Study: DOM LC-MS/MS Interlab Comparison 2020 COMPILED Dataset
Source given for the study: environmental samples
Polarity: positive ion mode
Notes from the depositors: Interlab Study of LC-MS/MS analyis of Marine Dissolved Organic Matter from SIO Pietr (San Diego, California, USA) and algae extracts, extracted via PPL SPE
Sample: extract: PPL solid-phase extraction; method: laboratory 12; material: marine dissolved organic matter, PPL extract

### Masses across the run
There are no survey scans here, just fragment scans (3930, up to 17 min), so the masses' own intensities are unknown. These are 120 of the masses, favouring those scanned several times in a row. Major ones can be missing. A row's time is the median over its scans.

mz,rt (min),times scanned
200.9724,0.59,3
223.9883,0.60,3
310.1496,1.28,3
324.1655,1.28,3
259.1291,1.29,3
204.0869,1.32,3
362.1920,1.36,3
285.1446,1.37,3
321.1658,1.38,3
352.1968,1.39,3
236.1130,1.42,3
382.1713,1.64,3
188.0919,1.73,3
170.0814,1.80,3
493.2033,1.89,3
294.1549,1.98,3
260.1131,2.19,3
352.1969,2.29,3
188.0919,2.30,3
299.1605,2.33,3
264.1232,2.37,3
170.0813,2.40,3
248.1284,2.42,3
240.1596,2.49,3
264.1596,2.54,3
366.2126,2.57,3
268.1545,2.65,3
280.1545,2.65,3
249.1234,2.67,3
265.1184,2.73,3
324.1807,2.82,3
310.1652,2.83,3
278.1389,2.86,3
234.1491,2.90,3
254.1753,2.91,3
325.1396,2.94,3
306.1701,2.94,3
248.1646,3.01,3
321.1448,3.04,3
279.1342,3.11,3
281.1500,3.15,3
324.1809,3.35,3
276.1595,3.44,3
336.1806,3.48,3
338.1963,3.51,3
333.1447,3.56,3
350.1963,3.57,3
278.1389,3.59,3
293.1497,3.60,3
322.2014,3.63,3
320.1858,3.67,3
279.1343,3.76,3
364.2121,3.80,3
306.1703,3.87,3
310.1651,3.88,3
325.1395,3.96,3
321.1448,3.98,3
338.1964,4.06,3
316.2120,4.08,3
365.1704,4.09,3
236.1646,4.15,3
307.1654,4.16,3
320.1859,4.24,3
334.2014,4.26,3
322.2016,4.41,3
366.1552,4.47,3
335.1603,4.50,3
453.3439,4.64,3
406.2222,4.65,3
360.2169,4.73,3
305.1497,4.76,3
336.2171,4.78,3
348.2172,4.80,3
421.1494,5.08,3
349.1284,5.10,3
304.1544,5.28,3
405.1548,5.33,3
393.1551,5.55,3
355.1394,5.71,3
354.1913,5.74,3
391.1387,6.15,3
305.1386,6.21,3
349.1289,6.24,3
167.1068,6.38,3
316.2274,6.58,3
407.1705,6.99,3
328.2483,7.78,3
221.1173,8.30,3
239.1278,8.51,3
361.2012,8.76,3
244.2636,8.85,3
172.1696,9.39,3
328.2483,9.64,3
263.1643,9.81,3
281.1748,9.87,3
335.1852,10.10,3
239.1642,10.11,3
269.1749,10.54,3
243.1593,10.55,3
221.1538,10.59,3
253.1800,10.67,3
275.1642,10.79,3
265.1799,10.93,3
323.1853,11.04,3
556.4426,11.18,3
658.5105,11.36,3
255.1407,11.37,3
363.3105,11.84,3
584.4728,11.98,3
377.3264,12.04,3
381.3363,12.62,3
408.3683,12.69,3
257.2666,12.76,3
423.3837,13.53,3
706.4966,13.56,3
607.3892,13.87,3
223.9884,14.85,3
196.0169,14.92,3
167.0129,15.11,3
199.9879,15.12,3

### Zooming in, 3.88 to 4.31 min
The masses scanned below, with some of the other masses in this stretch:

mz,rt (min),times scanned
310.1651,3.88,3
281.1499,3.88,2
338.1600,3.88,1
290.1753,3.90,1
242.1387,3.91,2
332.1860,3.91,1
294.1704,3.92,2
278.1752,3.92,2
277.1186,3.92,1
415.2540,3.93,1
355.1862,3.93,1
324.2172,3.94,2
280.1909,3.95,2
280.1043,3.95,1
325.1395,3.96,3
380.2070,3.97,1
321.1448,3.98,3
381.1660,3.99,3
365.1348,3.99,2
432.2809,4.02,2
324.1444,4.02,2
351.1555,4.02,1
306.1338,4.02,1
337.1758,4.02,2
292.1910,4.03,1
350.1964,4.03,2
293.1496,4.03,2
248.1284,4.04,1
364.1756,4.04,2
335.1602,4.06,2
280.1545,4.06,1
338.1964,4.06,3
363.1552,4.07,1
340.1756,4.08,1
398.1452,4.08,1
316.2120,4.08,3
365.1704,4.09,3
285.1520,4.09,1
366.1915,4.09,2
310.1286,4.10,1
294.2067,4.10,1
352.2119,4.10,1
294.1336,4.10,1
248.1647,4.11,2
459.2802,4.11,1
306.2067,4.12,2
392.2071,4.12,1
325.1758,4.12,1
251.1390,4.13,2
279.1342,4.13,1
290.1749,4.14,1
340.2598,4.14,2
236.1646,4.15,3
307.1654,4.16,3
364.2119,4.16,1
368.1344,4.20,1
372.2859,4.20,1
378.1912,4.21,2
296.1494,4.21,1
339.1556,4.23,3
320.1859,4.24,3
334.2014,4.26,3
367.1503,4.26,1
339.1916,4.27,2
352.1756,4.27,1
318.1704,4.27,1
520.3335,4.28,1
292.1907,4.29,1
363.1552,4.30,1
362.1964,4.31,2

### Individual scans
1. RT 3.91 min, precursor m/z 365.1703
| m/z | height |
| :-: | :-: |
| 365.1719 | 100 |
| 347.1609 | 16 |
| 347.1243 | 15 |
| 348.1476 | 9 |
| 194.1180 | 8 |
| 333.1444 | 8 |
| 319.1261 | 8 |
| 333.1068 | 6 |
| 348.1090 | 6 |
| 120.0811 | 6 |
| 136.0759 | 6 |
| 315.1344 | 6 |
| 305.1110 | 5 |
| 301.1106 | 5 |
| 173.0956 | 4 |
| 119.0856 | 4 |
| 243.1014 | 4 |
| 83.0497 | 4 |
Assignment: Best ion formula, uncertain: C18H25N2O6+.
Annotated peaks: 83.0497 = C5H7O+; 119.0856 = C9H11+; 120.0811 = C8H10N+; 136.0759 = C8H10NO+; 194.1180 = C11H16NO2+; 243.1014 = C15H15O3+; 315.1344 = C17H19N2O4+; 333.1444 = C17H21N2O5+ (CH4O lost); 347.1609 = C18H23N2O5+ (H2O lost); 365.1719 = C18H25N2O6+ (precursor)

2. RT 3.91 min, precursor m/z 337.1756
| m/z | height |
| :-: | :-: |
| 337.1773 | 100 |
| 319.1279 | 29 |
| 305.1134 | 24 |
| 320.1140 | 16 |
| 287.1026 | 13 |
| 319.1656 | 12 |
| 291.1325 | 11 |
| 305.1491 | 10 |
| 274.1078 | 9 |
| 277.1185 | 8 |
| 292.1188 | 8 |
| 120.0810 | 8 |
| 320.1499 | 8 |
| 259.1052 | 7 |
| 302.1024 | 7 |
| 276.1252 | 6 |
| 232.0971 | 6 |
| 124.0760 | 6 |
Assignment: Best ion formula, uncertain: C17H25N2O5+. This spectrum alone may not be enough to confirm it.
Annotated peaks: 120.0810 = C8H10N+; 124.0760 = C7H10NO+; 232.0971 = C13H14NO3+; 274.1078 = C15H16NO4+; 277.1185 = C14H17N2O4+ (C3H8O lost); 292.1188 = C15H18NO5+ (C2H7N lost); 319.1656 = C17H23N2O4+ (H2O lost); 320.1499 = C17H22NO5+ (NH3 lost); 337.1773 = C17H25N2O5+ (precursor)

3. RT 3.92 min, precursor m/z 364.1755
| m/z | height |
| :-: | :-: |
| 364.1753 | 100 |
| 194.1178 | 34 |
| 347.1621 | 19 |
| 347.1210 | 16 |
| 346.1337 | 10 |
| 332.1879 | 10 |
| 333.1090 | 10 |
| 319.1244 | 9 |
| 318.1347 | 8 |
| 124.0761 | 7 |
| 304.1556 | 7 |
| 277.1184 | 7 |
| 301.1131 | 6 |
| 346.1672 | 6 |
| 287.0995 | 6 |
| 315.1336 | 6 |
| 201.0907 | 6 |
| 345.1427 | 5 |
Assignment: Best ion formula, uncertain: C19H26NO6+.

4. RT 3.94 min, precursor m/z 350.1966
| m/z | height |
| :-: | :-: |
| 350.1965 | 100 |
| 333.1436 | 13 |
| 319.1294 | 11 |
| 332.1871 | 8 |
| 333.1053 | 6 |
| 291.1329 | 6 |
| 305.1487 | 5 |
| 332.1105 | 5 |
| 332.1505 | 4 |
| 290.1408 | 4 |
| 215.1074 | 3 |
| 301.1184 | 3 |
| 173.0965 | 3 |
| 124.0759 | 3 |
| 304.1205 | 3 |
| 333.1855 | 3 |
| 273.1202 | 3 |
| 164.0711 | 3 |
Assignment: Best ion formula, uncertain: C19H28NO5+.

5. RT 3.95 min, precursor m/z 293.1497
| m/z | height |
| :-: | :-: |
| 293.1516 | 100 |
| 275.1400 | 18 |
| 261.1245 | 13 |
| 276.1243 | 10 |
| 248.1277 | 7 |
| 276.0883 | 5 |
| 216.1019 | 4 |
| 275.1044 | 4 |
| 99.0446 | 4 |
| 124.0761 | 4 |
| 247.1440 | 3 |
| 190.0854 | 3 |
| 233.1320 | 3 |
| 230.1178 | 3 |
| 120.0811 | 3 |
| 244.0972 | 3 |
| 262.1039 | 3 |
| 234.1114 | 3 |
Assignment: Ion formula C15H21N2O4+; adduct and structure open.
Annotated peaks: 99.0446 = C5H7O2+; 120.0811 = C8H10N+; 124.0761 = C7H10NO+; 216.1019 = C13H14NO2+ (C2H7NO2 lost); 230.1178 = C14H16NO2+ (CH5NO2 lost); 244.0972 = C14H14NO3+; 247.1440 = C14H19N2O2+ (CH2O2 lost); 261.1245 = C14H17N2O3+ (CH4O lost); 275.1400 = C15H19N2O3+ (H2O lost); 276.1243 = C15H18NO4+ (NH3 lost); 293.1516 = C15H21N2O4+ (precursor)

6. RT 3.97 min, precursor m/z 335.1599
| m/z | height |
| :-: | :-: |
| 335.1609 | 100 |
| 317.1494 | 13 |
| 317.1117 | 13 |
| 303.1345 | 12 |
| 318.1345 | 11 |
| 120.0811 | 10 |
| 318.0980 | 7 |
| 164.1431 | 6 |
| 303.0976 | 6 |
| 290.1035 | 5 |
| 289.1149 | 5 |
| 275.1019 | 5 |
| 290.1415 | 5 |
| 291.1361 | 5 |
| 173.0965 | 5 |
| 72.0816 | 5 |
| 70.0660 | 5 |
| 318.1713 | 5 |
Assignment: Best ion formula, uncertain: C17H23N2O5+.
Annotated peaks: 70.0660 = C4H8N+; 72.0816 = C4H10N+; 120.0811 = C8H10N+; 164.1431 = C11H18N+; 173.0965 = C12H13O+; 290.1035 = C15H16NO5+ (C2H7N lost); 303.1345 = C16H19N2O4+ (CH4O lost); 318.1345 = C17H20NO5+ (NH3 lost); 335.1609 = C17H23N2O5+ (precursor)

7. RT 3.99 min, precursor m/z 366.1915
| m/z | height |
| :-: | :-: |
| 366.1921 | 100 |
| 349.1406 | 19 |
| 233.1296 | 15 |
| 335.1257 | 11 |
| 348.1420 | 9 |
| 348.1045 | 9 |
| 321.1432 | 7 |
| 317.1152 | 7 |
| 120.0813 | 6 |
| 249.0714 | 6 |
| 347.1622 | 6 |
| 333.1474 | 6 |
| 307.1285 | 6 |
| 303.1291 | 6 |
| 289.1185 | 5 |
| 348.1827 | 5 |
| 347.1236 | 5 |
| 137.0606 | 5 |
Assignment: Best ion formula, uncertain: C19H28NO6+.

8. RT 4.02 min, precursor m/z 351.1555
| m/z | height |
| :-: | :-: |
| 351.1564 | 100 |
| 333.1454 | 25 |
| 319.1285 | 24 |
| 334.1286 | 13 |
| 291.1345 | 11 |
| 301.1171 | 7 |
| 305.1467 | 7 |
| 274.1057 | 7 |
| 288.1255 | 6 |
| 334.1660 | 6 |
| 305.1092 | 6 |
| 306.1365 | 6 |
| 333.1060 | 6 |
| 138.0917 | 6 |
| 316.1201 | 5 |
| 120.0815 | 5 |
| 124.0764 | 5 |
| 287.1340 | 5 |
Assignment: Ion formula C17H23N2O6+; adduct and structure open.
Annotated peaks: 120.0815 = C8H10N+; 124.0764 = C7H10NO+; 138.0917 = C8H12NO+; 291.1345 = C15H19N2O4+ (C2H4O2 lost); 316.1201 = C17H18NO5+ (H2O + NH3 lost); 333.1454 = C17H21N2O5+ (H2O lost); 334.1286 = C17H20NO6+ (NH3 lost); 351.1564 = C17H23N2O6+ (precursor)

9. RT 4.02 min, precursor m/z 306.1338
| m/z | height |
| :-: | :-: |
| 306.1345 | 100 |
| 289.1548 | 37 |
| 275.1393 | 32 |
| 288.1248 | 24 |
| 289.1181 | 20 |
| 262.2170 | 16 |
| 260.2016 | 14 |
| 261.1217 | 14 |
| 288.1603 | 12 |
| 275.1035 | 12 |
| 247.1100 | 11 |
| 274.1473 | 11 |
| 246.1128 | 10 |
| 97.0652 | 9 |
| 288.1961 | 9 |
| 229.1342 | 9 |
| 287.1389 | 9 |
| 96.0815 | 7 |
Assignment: Precursor loses H2O to 288.1248, C2H4O2 to 246.1128. Low-mass fragments fit 97.0652 C6H9O+, 96.0815 C6H10N+. No confident formula. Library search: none.

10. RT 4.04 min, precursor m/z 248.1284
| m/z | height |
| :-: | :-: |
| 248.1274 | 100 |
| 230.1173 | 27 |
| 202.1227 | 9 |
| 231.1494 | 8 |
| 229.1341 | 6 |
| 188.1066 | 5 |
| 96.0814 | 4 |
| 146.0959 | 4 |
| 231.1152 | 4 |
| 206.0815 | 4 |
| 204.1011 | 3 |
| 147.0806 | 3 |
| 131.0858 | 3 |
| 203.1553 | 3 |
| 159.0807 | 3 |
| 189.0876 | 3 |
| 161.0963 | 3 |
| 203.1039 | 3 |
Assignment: Precursor loses H2O to 230.1173, C3H6 to 206.0815, CH2O2 to 202.1227, C2H4O2 to 188.1066. Ranked ion formulas (unconfirmed): C14H18NO3+, score 0.86. If right, neutral C14H17NO3, [M+H]+. Under C14H18NO3+: fragment formulas: 230.1173 C14H16NO2+, 206.0815 C11H12NO3+, 202.1227 C13H16NO+, 161.0963 C11H13O+, 159.0807 C11H11O+, 147.0806 C10H11O+, 146.0959 C10H12N+, 131.0858 C10H11+, 96.0814 C6H10N+. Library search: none.

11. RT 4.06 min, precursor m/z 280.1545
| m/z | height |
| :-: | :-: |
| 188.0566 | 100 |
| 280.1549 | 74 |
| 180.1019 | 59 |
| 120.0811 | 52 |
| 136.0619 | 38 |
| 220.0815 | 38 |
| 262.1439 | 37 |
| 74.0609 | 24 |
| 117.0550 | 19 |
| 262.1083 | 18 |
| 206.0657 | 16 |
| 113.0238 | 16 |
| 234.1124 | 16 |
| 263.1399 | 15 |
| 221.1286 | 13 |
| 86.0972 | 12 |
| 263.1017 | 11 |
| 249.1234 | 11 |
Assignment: Best ion formula, uncertain: C15H22NO4+.
Annotated peaks: 74.0609 = C3H8NO+; 86.0972 = C5H12N+; 113.0238 = C5H5O3+; 117.0550 = C5H9O3+; 120.0811 = C8H10N+; 136.0619 = C4H10NO4+; 180.1019 = C10H14NO2+; 234.1124 = C13H16NO3+ (C2H6O lost); 262.1439 = C15H20NO3+ (H2O lost); 280.1549 = C15H22NO4+ (precursor)

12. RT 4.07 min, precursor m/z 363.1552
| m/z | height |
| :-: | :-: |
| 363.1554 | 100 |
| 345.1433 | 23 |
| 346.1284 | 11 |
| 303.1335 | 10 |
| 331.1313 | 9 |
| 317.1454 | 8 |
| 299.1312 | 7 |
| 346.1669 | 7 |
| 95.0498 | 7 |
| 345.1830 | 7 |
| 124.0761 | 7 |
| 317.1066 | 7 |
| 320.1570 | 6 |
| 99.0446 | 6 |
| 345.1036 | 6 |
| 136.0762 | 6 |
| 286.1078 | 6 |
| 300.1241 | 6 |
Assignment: Best ion formula, uncertain: C18H23N2O6+.
Annotated peaks: 95.0498 = C6H7O+; 99.0446 = C5H7O2+; 124.0761 = C7H10NO+; 136.0762 = C8H10NO+; 286.1078 = C16H16NO4+ (C2H7NO2 lost); 300.1241 = C17H18NO4+ (CH5NO2 lost); 363.1554 = C18H23N2O6+ (precursor)

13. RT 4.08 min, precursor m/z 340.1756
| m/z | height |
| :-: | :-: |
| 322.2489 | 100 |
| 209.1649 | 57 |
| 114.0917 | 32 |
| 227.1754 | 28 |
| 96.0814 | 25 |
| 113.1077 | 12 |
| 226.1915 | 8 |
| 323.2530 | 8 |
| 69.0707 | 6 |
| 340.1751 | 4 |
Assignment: Best ion formula, uncertain: C17H26NO6+. A better scan would help confirm this. Some main peaks are unassigned, so the spectrum may be mixed.

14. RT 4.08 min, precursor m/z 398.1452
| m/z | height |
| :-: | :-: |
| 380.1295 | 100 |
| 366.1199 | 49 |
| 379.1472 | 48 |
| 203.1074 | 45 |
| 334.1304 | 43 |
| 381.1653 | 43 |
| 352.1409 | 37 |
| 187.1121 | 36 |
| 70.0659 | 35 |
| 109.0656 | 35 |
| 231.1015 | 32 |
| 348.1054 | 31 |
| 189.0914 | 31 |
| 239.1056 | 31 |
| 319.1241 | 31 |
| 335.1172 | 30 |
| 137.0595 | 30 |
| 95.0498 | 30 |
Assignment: Best ion formula, uncertain: C18H24NO9+. A better scan would help confirm this.
Annotated peaks: 70.0659 = C4H8N+; 95.0498 = C6H7O+; 109.0656 = C7H9O+; 137.0595 = C8H9O2+; 187.1121 = C13H15O+; 189.0914 = C12H13O2+; 203.1074 = C13H15O2+; 231.1015 = C14H15O3+; 334.1304 = C17H20NO6+ (CH2O2 + H2O lost); 352.1409 = C17H22NO7+ (CH2O2 lost); 366.1199 = C17H20NO8+ (CH4O lost)

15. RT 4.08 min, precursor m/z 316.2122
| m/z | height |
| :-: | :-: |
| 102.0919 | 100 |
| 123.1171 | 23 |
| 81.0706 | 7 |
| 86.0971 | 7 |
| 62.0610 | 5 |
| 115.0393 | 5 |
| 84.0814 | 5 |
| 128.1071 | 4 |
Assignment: C16H30NO5+; most likely C16H29NO5 as [M+H]+. No structure assigned. Likely class: Fatty Acyls.
Annotated peaks: 62.0610 = C2H8NO+; 81.0706 = C6H9+; 84.0814 = C5H10N+; 86.0971 = C5H12N+; 102.0919 = C5H12NO+; 115.0393 = C5H7O3+; 123.1171 = C9H15+; 128.1071 = C7H14NO+
Structure candidates for C16H29NO5 [M+H]+, most likely first: COC(=O)CCC(=O)OCCN1C(C)(C)CC(O)CC1(C)C (10%); CC1(C)CC(OC(=O)CCCC(=O)O)CC(C)(C)N1CCO (in silico) (3%); COC(=O)CCC(=O)OC1CC(C)(C)N(CCO)C(C)(C)C1 (in silico) (3%); not listed (84%)

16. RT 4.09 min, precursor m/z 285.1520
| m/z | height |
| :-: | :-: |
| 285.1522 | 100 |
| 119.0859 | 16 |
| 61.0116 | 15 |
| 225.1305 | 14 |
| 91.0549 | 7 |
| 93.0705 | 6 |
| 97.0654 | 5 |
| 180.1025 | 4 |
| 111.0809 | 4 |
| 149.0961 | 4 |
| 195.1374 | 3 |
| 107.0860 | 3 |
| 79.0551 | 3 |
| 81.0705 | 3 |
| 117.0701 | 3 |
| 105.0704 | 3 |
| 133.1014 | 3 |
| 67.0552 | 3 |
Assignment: Precursor loses C2H4O2 to 225.1305. Low-mass fragments fit 149.0961 C10H13O+, 119.0859 C9H11+, 111.0809 C7H11O+, 107.0860 C8H11+, 105.0704 C8H9+, 97.0654 C6H9O+, 93.0705 C7H9+, 91.0549 C7H7+, 81.0705 C6H9+, 79.0551 C6H7+. Possible markers: 91.0549 (benzyl or tropylium). No confident formula. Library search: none.

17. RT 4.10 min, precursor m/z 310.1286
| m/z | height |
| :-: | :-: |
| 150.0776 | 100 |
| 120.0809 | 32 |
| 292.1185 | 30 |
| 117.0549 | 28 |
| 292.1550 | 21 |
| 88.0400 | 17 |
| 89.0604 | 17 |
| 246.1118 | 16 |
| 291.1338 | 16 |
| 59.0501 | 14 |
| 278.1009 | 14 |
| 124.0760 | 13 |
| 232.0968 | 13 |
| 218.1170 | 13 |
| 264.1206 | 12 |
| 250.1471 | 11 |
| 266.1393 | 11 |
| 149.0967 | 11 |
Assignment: C15H20NO6+; most likely C15H19NO6 as [M+H]+. No structure assigned.
Annotated peaks: 59.0501 = C3H7O+; 88.0400 = C3H6NO2+; 89.0604 = C4H9O2+; 117.0549 = C5H9O3+; 120.0809 = C8H10N+; 124.0760 = C7H10NO+; 149.0967 = C10H13O+; 150.0776 = C5H12NO4+; 232.0968 = C13H14NO3+ (C2H6O3 lost); 266.1393 = C14H20NO4+ (CO2 lost); 292.1185 = C15H18NO5+ (H2O lost)

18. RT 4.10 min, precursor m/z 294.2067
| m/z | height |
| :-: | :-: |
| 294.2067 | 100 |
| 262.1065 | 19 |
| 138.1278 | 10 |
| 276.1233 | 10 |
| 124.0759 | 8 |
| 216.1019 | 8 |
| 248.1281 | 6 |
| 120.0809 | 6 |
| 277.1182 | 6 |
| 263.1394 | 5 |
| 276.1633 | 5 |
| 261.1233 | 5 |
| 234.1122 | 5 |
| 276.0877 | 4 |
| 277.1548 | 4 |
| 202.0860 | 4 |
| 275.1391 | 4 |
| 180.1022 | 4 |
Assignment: C17H28NO3+; most likely C17H27NO3 as [M+H]+. No structure assigned.

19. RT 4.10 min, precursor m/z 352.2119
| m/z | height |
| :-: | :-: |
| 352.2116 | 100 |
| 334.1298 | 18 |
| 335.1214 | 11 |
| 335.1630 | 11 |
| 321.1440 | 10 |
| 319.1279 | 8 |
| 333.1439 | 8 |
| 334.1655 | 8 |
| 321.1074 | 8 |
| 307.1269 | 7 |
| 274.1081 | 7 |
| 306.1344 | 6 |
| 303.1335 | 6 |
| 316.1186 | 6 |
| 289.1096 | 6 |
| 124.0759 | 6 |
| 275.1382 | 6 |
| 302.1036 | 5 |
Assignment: Best ion formula, uncertain: C19H30NO5+. Another ion of the same compound would help confirm this.

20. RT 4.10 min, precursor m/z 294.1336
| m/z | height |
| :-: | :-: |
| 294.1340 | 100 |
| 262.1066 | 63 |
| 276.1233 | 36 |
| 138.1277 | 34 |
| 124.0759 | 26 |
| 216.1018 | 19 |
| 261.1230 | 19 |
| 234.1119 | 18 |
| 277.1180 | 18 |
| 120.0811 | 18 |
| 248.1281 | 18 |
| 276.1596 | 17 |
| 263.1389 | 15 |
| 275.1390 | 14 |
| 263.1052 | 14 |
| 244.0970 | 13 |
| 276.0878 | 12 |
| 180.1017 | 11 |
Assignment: C15H20NO5+; most likely C15H19NO5 as [M+H]+. No structure assigned.
Annotated peaks: 120.0811 = C8H10N+; 124.0759 = C7H10NO+; 138.1277 = C9H16N+; 180.1017 = C10H14NO2+; 216.1018 = C13H14NO2+ (C2H6O3 lost); 244.0970 = C14H14NO3+; 248.1281 = C14H18NO3+ (CH2O2 lost); 276.1233 = C15H18NO4+ (H2O lost); 294.1340 = C15H20NO5+ (precursor)

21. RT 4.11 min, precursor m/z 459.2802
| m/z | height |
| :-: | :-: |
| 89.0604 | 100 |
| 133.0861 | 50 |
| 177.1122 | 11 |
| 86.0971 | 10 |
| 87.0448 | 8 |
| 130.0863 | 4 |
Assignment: Low-mass fragments fit 89.0604 C4H9O2+, 87.0448 C4H7O2+, 86.0971 C5H12N+. Possible markers: 89.0604 (polyethylene glycol unit). No confident formula. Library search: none.

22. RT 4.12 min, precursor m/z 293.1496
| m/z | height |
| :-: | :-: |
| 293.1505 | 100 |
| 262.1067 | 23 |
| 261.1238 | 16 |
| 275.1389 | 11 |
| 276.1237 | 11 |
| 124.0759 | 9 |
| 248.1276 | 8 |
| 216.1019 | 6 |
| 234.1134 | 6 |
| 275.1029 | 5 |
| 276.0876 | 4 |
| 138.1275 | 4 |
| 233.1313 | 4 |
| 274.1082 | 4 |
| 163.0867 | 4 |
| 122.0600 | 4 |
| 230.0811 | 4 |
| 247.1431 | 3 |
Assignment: C15H21N2O4+; most likely C15H20N2O4 as [M+H]+. No structure assigned.
Annotated peaks: 122.0600 = C7H8NO+; 124.0759 = C7H10NO+; 138.1275 = C9H16N+; 163.0867 = C9H11N2O+; 216.1019 = C13H14NO2+ (C2H7NO2 lost); 230.0811 = C13H12NO3+; 234.1134 = C13H16NO3+ (C2H5NO lost); 261.1238 = C14H17N2O3+ (CH4O lost); 275.1389 = C15H19N2O3+ (H2O lost); 276.1237 = C15H18NO4+ (NH3 lost); 293.1505 = C15H21N2O4+ (precursor)
Structure candidates for C15H20N2O4 [M+H]+, most likely first: Epiderstatin, CC1CC(C)C(O)=NC1=CC(=O)CC1CC(=O)N=C(O)C1 (14%); Bripiodionen, CC(C)C1OC(=C2C(=O)C(CC(N)=O)N=C2O)C=CC1C (10%); not listed (76%)

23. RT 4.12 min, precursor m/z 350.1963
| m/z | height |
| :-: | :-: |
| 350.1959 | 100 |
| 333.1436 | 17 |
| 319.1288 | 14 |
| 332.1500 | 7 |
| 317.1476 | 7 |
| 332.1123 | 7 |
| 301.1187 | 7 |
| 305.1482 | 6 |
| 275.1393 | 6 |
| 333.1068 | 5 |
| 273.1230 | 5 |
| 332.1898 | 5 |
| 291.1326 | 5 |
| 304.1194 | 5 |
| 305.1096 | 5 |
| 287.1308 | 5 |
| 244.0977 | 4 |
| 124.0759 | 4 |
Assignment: Best ion formula, uncertain: C19H28NO5+. A better scan would help confirm this.

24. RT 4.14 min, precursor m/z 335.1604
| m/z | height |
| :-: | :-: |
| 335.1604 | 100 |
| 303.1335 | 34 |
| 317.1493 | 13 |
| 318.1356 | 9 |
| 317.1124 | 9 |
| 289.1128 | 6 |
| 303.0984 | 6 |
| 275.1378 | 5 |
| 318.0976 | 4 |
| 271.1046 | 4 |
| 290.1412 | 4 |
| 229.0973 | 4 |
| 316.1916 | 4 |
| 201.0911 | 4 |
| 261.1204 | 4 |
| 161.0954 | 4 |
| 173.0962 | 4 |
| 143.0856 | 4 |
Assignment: Ion formula C17H23N2O5+; adduct and structure open.

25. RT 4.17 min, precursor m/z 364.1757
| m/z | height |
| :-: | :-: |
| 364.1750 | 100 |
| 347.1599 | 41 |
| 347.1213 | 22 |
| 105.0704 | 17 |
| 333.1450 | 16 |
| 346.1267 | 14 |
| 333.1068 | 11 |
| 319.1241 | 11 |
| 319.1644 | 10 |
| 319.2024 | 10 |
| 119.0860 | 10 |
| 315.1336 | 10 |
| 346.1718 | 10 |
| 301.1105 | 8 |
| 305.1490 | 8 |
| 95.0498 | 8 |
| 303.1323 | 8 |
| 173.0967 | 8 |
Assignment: C19H26NO6+; most likely C19H25NO6 as [M+H]+. No structure assigned.

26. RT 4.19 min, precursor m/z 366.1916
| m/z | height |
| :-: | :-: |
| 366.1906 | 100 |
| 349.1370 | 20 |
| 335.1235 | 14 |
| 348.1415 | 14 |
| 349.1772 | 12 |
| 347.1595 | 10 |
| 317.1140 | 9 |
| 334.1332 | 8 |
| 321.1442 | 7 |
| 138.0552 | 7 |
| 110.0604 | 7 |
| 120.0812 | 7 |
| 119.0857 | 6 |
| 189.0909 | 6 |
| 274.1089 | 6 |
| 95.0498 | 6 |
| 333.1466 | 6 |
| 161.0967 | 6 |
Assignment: Best ion formula, uncertain: C19H28NO6+.

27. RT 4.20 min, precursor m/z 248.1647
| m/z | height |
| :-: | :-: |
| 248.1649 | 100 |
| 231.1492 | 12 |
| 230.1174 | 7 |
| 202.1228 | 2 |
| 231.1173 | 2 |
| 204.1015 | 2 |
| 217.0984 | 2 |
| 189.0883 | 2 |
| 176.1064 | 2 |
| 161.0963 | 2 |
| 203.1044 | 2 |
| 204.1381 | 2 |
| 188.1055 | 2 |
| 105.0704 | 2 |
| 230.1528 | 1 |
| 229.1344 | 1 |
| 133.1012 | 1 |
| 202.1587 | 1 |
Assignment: Ion formula C15H22NO2+; adduct and structure open.

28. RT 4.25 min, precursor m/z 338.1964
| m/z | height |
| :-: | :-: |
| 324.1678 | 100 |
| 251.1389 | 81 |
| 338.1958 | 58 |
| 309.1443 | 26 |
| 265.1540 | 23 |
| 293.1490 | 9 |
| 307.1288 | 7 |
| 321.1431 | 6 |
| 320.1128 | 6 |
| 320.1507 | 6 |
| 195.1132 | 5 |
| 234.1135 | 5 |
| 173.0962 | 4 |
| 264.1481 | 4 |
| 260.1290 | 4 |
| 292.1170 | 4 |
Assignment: Best ion formula, uncertain: C18H28NO5+. Another ion of the same compound would help confirm this. Some main peaks are unassigned, so the spectrum may be mixed.

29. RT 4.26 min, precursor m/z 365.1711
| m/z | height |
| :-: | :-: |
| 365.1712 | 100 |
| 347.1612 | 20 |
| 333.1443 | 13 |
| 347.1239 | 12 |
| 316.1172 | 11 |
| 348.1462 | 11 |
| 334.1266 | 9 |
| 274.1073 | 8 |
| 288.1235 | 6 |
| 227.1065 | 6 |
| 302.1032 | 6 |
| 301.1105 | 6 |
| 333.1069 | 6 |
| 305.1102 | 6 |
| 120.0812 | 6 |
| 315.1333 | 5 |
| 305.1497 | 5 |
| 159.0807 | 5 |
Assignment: Ion formula C18H25N2O6+; adduct and structure open.
Annotated peaks: 120.0812 = C8H10N+; 159.0807 = C11H11O+; 227.1065 = C15H15O2+; 274.1073 = C15H16NO4+ (C3H9NO2 lost); 288.1235 = C16H18NO4+ (C2H7NO2 lost); 302.1032 = C16H16NO5+; 305.1497 = C16H21N2O4+ (C2H4O2 lost); 347.1612 = C18H23N2O5+ (H2O lost); 348.1462 = C18H22NO6+ (NH3 lost); 365.1712 = C18H25N2O6+ (precursor)

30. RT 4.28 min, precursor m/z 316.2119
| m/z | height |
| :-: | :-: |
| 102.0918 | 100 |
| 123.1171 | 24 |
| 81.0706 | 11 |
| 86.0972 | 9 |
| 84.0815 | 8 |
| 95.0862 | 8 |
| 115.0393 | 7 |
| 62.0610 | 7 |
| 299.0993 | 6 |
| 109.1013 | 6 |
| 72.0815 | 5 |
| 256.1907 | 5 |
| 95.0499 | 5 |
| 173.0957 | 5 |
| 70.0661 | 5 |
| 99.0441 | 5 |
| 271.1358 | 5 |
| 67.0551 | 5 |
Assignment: C16H30NO5+; most likely C16H29NO5 as [M+H]+. No structure assigned.
Annotated peaks: 62.0610 = C2H8NO+; 67.0551 = C5H7+; 70.0661 = C4H8N+; 72.0815 = C4H10N+; 81.0706 = C6H9+; 84.0815 = C5H10N+; 86.0972 = C5H12N+; 95.0499 = C6H7O+; 95.0862 = C7H11+; 99.0441 = C5H7O2+; 102.0918 = C5H12NO+; 109.1013 = C8H13+; 115.0393 = C5H7O3+; 123.1171 = C9H15+; 173.0957 = C12H13O+; 256.1907 = C14H26NO3+ (C2H4O2 lost)
Structure candidates for C16H29NO5 [M+H]+, most likely first: COC(=O)CCC(=O)OCCN1C(C)(C)CC(O)CC1(C)C (10%); CC1(C)CC(OC(=O)CCCC(=O)O)CC(C)(C)N1CCO (in silico) (4%); COC(=O)CCC(=O)OC1CC(C)(C)N(CCO)C(C)(C)C1 (in silico) (4%); not listed (82%)

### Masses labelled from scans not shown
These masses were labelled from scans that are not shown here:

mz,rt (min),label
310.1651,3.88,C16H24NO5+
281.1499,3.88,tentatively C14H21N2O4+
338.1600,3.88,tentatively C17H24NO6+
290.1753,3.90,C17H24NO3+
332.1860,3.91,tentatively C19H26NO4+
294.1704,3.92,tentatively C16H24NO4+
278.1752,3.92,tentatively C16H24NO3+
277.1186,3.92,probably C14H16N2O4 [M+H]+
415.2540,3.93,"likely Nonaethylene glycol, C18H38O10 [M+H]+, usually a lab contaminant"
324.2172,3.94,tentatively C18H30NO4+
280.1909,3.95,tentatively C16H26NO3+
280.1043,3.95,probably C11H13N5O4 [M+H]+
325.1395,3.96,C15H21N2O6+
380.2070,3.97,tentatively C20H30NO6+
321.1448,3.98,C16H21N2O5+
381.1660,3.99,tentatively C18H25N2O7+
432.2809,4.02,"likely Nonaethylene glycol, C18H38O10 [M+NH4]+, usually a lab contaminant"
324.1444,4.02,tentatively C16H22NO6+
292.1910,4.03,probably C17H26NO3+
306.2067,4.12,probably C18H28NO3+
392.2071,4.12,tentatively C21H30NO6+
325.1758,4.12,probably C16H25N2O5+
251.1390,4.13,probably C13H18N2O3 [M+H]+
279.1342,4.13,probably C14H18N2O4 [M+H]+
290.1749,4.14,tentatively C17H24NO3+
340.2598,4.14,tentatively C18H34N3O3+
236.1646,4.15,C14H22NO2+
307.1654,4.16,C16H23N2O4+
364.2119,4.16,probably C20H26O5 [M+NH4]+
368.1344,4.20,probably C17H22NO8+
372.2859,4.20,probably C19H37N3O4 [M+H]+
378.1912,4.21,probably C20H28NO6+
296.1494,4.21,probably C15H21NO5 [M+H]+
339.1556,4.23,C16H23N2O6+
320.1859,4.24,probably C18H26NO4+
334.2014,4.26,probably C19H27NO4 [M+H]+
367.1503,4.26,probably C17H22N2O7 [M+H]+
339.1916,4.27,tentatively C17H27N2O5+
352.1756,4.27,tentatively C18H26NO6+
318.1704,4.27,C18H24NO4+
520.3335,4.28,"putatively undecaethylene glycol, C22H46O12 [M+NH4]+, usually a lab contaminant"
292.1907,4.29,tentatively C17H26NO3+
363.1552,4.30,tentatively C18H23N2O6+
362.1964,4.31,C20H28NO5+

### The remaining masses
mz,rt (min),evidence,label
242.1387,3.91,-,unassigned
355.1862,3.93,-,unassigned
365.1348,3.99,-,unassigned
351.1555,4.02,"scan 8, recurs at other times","C17H23N2O6+ (perhaps background, or a peak's tail)"
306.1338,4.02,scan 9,unassigned
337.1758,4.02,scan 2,tentatively C17H25N2O5+
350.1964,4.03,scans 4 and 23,tentatively C19H28NO5+
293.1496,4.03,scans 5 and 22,probably C15H20N2O4 [M+H]+
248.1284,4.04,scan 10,unassigned
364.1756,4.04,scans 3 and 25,probably C19H25NO6 [M+H]+
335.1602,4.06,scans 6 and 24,tentatively C17H23N2O5+
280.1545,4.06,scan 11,tentatively C15H22NO4+
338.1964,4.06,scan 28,tentatively C18H28NO5+ (the spectrum may be mixed)
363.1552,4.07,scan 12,tentatively C18H23N2O6+
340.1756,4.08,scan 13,tentatively C17H26NO6+ (the spectrum may be mixed)
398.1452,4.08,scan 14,tentatively C18H24NO9+
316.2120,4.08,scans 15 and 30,probably C16H29NO5 [M+H]+
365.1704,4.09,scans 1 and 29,tentatively C18H25N2O6+
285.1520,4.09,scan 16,unassigned
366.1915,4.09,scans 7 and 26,tentatively C19H28NO6+
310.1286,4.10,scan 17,probably C15H19NO6 [M+H]+
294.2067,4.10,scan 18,probably C17H27NO3 [M+H]+
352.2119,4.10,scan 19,tentatively C19H30NO5+
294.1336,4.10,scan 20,probably C15H19NO5 [M+H]+
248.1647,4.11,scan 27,probably C15H22NO2+
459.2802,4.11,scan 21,unassigned